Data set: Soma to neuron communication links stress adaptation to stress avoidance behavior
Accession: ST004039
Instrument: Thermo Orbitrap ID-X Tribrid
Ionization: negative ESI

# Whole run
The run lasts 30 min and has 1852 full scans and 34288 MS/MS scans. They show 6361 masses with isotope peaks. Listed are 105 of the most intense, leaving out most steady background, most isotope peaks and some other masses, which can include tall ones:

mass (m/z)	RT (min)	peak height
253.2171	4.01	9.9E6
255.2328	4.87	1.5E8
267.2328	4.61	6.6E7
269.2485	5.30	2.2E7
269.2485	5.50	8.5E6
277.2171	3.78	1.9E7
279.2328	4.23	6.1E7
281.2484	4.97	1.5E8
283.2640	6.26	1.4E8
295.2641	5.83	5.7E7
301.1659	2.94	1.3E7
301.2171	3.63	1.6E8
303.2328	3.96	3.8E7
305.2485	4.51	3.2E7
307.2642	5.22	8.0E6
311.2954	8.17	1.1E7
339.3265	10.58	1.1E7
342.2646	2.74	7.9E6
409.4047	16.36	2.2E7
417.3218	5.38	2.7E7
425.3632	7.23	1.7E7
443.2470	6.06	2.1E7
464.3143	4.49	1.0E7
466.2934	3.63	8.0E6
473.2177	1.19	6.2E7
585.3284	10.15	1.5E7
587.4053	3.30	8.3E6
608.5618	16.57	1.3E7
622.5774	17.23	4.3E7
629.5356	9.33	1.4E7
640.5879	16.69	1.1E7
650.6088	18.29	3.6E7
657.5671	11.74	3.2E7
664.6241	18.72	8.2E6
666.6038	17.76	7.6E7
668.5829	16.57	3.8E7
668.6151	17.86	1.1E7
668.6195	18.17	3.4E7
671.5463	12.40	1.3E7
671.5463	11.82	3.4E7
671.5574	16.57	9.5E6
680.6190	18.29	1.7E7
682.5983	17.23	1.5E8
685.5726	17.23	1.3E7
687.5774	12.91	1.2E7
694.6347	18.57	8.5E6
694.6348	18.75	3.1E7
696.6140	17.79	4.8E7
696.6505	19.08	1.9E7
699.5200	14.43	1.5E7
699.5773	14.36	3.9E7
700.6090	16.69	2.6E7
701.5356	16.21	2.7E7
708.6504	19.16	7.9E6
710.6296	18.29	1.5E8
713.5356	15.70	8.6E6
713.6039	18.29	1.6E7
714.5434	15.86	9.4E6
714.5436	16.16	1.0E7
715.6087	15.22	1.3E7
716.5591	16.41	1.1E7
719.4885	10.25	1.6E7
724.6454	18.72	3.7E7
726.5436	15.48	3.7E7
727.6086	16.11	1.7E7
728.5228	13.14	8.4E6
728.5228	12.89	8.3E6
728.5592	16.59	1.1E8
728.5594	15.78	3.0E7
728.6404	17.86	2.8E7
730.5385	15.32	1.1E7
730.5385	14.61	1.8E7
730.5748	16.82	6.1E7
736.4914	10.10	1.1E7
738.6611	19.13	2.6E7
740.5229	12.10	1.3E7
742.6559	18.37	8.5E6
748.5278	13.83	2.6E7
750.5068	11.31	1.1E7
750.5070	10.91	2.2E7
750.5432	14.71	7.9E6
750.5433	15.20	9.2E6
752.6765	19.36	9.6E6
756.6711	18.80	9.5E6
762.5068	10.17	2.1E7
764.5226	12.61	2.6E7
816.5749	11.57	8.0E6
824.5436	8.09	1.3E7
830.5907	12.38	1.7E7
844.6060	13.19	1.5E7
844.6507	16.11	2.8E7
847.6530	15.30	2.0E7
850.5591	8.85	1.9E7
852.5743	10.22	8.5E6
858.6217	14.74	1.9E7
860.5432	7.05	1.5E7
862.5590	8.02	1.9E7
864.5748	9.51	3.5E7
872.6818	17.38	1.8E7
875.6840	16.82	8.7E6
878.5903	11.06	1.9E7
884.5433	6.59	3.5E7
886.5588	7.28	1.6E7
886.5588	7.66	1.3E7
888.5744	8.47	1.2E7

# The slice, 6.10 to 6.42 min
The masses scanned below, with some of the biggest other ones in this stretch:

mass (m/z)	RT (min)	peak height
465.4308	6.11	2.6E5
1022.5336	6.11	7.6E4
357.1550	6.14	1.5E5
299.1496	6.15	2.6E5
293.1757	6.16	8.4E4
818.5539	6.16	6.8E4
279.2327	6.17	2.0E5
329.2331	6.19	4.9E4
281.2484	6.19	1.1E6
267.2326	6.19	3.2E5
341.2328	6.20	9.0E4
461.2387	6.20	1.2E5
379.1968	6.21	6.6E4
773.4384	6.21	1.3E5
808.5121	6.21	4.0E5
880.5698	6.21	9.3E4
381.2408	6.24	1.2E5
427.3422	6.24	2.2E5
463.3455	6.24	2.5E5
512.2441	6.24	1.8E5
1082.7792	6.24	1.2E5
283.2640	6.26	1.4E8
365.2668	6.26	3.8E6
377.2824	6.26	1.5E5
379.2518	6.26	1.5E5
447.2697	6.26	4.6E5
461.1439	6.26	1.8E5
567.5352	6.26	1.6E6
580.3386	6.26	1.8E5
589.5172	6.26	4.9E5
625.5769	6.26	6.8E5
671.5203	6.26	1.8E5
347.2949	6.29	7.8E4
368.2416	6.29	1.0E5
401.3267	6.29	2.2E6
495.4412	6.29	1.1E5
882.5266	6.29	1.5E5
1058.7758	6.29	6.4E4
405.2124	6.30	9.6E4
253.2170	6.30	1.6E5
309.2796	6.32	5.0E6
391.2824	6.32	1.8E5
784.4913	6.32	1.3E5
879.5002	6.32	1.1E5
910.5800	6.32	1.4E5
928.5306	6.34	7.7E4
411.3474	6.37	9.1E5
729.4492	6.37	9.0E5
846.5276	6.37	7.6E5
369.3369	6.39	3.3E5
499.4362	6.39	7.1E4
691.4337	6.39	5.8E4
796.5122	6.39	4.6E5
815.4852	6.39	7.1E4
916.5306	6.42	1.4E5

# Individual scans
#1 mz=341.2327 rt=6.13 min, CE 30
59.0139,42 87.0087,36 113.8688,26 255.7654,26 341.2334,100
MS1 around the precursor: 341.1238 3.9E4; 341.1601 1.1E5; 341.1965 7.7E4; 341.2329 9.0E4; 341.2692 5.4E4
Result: Ion formula C19H33O5-; adduct and structure open.
Fragment ions:
  m/z 341.2334 C19H33O5- (precursor)
  m/z 87.0087 C3H3O3-
  m/z 59.0139 C2H3O2-

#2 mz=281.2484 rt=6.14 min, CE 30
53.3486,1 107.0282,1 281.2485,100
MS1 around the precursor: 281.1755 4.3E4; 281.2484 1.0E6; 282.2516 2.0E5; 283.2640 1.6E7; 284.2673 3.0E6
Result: Ion formula C18H33O2-; adduct and structure open. May be an in-source fragment.

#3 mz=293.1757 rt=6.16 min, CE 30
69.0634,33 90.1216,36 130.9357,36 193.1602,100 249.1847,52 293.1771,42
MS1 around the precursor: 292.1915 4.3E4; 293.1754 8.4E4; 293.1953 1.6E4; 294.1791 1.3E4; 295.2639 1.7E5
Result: Ion formula C17H25O4-; adduct and structure open.

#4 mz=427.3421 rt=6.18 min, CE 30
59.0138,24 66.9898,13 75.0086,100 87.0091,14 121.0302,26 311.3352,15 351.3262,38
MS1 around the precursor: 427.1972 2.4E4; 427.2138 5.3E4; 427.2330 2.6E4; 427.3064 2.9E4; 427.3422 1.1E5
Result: Tentative composition C25H47O5-. Another ion of the same compound would help confirm this. The spectrum may be mixed.
Fragment ions:
  m/z 351.3262 C23H43O2- (C2H4O3 lost)
  m/z 121.0302 C7H5O2-
  m/z 87.0091 C3H3O3-
  m/z 75.0086 C2H3O3-
  m/z 59.0138 C2H3O2-

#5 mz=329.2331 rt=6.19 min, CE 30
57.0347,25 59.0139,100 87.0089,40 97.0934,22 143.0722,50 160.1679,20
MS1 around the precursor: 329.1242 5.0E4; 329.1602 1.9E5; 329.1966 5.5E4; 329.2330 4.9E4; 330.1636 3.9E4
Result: Tentative composition C18H33O5-. The spectrum may be mixed.
Fragment ions:
  m/z 143.0722 C7H11O3-
  m/z 87.0089 C3H3O3-
  m/z 59.0139 C2H3O2-
  m/z 57.0347 C3H5O-

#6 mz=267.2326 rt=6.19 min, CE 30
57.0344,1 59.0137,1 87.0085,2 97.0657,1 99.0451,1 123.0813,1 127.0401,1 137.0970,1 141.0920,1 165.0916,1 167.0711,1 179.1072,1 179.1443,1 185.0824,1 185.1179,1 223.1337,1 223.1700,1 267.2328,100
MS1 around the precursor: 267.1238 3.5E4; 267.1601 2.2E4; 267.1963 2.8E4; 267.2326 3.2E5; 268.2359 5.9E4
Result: Likely formula C17H32O2 ([M-H]-, ion C17H31O2-).

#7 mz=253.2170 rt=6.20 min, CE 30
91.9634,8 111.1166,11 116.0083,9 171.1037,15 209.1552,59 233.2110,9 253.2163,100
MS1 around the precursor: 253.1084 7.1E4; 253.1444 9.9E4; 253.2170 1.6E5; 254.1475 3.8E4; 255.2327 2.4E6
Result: Tentatively the lipid FA 16:1 (C16H30O2, [M-H]-). The spectrum may be mixed.
Fragment ions:
  m/z 253.2163 C16H29O2- (precursor)
  m/z 209.1552 C13H21O2- (C3H8 lost)

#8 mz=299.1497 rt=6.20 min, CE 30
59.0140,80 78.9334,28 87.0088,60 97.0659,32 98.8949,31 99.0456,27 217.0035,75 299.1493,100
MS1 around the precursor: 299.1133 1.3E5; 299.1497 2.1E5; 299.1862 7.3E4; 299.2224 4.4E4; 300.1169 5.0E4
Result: Tentative composition C15H23O6-. A better scan would help confirm this. The spectrum may be mixed.
Fragment ions:
  m/z 299.1493 C15H23O6- (precursor)
  m/z 99.0456 C5H7O2-
  m/z 97.0659 C6H9O-
  m/z 87.0088 C3H3O3-
  m/z 59.0140 C2H3O2-

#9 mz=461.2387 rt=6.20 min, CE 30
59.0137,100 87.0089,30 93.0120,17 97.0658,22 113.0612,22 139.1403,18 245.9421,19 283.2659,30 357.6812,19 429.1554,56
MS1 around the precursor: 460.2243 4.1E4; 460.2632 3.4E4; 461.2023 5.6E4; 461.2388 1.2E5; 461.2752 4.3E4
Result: Tentative composition C22H37O10-. A better scan would help confirm this. The spectrum may be mixed.
Fragment ions:
  m/z 113.0612 C6H9O2-
  m/z 97.0658 C6H9O-
  m/z 87.0089 C3H3O3-
  m/z 59.0137 C2H3O2-

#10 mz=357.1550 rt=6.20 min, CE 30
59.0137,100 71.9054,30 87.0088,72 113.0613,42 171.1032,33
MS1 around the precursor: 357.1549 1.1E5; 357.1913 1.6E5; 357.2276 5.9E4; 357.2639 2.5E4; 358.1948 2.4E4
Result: Ion formula C17H25O8-; adduct and structure open.
Fragment ions:
  m/z 171.1032 C9H15O3-
  m/z 113.0613 C6H9O2-
  m/z 87.0088 C3H3O3-
  m/z 59.0137 C2H3O2-

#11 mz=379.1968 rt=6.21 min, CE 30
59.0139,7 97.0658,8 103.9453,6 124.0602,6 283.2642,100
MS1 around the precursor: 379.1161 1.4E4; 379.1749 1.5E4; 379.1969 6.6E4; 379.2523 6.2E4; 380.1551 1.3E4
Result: Tentative composition C17H31O9-. Another ion of the same compound would help confirm this. Some main peaks are unassigned, so the spectrum may be mixed. The spectrum may be mixed.

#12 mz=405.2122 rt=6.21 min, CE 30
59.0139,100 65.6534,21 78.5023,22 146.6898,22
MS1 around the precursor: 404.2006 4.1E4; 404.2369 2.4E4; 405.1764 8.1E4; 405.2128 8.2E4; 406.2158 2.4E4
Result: Tentative composition C19H33O9-. A better scan would help confirm this. The spectrum may be mixed.
Fragment ions:
  m/z 59.0139 C2H3O2-

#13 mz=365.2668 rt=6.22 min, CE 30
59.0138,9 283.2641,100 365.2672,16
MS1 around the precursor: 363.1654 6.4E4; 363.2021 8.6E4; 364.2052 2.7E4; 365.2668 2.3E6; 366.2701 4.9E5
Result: Tentative composition C20H38NaO4-. Another ion of the same compound would help confirm this.
Fragment ions:
  m/z 365.2672 C20H38NaO4- (precursor)
  m/z 283.2641 C18H35O2- (C2H3NaO2 lost)
  m/z 59.0138 C2H3O2-

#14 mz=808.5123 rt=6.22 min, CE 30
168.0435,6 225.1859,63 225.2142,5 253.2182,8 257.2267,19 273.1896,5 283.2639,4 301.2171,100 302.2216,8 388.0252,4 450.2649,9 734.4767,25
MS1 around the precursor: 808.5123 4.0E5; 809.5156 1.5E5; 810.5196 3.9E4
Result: phosphatidylcholine; PC 14:1_20:5; C42H72NO8P; [M+CH3COO]-. Chain lengths come from the fragments; sn-positions and double-bond positions are open.
Fragment ions:
  m/z 734.4767 C41H69NO8P- (C3H6O2 lost)
  m/z 301.2171 C20H29O2-
  m/z 257.2267 C19H29-
  m/z 225.1859 C14H25O2-
  m/z 168.0435 C4H11NO4P-

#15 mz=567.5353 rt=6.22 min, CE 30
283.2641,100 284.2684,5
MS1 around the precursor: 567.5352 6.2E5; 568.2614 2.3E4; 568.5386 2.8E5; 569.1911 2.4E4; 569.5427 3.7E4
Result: Ion formula C36H71O4-; adduct and structure open.
Fragment ions:
  m/z 283.2641 C18H35O2-

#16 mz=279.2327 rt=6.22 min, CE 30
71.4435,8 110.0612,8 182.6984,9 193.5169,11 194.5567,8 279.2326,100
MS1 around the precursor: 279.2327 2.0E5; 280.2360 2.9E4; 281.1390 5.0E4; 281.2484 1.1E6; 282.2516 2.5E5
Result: Ion formula C18H31O2-; adduct and structure open. May be an in-source fragment.

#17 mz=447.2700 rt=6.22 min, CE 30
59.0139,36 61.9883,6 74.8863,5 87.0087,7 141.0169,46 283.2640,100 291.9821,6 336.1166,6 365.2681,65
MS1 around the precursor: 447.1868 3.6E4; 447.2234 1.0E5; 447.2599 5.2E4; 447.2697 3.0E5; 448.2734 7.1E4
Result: Unassigned.

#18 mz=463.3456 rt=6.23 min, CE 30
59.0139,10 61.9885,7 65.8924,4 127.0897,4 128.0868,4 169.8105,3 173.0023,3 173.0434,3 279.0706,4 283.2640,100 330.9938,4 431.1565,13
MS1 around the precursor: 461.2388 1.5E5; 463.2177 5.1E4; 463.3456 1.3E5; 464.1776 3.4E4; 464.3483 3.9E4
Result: Tentative formulas, best first: C25H51O5S-, score 0.29.

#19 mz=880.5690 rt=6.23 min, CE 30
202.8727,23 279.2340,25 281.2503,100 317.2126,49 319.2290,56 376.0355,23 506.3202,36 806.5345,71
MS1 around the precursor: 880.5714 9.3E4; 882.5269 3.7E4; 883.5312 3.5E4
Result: Ion formula C48H83NO11P-; adduct and structure open. Class: Glycerophospholipids.
Fragment ions:
  m/z 806.5345 C45H77NO9P- (C3H6O2 lost)
  m/z 376.0355 C17H13O8P-•
  m/z 317.2126 C20H29O3-

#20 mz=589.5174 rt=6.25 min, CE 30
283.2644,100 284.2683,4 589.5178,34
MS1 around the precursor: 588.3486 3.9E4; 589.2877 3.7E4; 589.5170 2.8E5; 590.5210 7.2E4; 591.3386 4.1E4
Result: Ion formula C36H70NaO4-; adduct and structure open. Another ion of the same compound would help confirm this.
Fragment ions:
  m/z 589.5178 C36H70NaO4- (precursor)
  m/z 283.2644 C18H35O2-

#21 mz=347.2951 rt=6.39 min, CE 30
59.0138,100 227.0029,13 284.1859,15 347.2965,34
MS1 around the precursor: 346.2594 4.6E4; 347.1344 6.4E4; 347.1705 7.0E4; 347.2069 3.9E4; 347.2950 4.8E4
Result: Tentative composition C23H39O2-. The spectrum may be mixed.
Fragment ions:
  m/z 347.2965 C23H39O2- (precursor)
  m/z 59.0138 C2H3O2-

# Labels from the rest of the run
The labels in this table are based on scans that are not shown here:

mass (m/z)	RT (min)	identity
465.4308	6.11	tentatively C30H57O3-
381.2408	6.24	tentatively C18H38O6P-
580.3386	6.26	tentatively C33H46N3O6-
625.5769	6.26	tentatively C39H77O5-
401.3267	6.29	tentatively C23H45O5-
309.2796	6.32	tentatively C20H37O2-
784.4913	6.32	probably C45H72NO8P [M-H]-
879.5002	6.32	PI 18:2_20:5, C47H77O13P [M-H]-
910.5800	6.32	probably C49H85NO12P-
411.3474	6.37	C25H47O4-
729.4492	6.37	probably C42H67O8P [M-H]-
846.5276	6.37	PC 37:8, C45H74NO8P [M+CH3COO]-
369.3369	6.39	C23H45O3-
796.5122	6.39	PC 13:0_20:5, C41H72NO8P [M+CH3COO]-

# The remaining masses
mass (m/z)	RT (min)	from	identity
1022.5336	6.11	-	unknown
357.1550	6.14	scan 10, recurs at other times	C17H25O8- (perhaps background, or a peak's tail)
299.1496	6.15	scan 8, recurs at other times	tentatively C15H23O6- (the spectrum may be mixed) (perhaps background, or a peak's tail)
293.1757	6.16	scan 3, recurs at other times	probably C17H25O4- (perhaps background, or a peak's tail)
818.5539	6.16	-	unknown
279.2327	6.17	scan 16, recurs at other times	probably C18H31O2- (perhaps background, or a peak's tail)
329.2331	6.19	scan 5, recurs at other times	tentatively C18H33O5- (the spectrum may be mixed) (perhaps background, or a peak's tail)
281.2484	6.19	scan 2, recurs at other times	probably C18H33O2- (perhaps background, or a peak's tail)
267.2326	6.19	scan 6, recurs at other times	probably C17H32O2 [M-H]- (perhaps background, or a peak's tail)
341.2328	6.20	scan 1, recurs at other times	C19H33O5- (perhaps background, or a peak's tail)
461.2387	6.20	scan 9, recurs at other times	tentatively C22H37O10- (the spectrum may be mixed) (perhaps background, or a peak's tail)
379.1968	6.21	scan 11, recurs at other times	tentatively C17H31O9- (the spectrum may be mixed) (perhaps background, or a peak's tail)
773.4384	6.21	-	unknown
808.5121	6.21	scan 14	PC 14:1_20:5, C42H72NO8P [M+CH3COO]-
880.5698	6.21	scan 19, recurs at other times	C48H83NO11P- (perhaps background, or a peak's tail)
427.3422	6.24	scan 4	tentatively C25H47O5- (the spectrum may be mixed)
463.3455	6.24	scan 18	unknown
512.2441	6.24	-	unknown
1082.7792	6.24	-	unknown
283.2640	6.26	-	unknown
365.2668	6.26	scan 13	tentatively C20H38NaO4-
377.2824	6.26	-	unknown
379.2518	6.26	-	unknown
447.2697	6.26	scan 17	unknown
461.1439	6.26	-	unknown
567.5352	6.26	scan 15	C36H71O4-
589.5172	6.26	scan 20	probably C36H70NaO4-
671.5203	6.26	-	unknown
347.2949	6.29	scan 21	tentatively C23H39O2- (the spectrum may be mixed)
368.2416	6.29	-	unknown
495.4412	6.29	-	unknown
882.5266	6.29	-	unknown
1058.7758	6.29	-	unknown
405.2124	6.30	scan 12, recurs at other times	tentatively C19H33O9- (the spectrum may be mixed) (perhaps background, or a peak's tail)
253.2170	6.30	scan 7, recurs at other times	tentatively FA 16:1, C16H30O2 [M-H]- (the spectrum may be mixed) (perhaps background, or a peak's tail)
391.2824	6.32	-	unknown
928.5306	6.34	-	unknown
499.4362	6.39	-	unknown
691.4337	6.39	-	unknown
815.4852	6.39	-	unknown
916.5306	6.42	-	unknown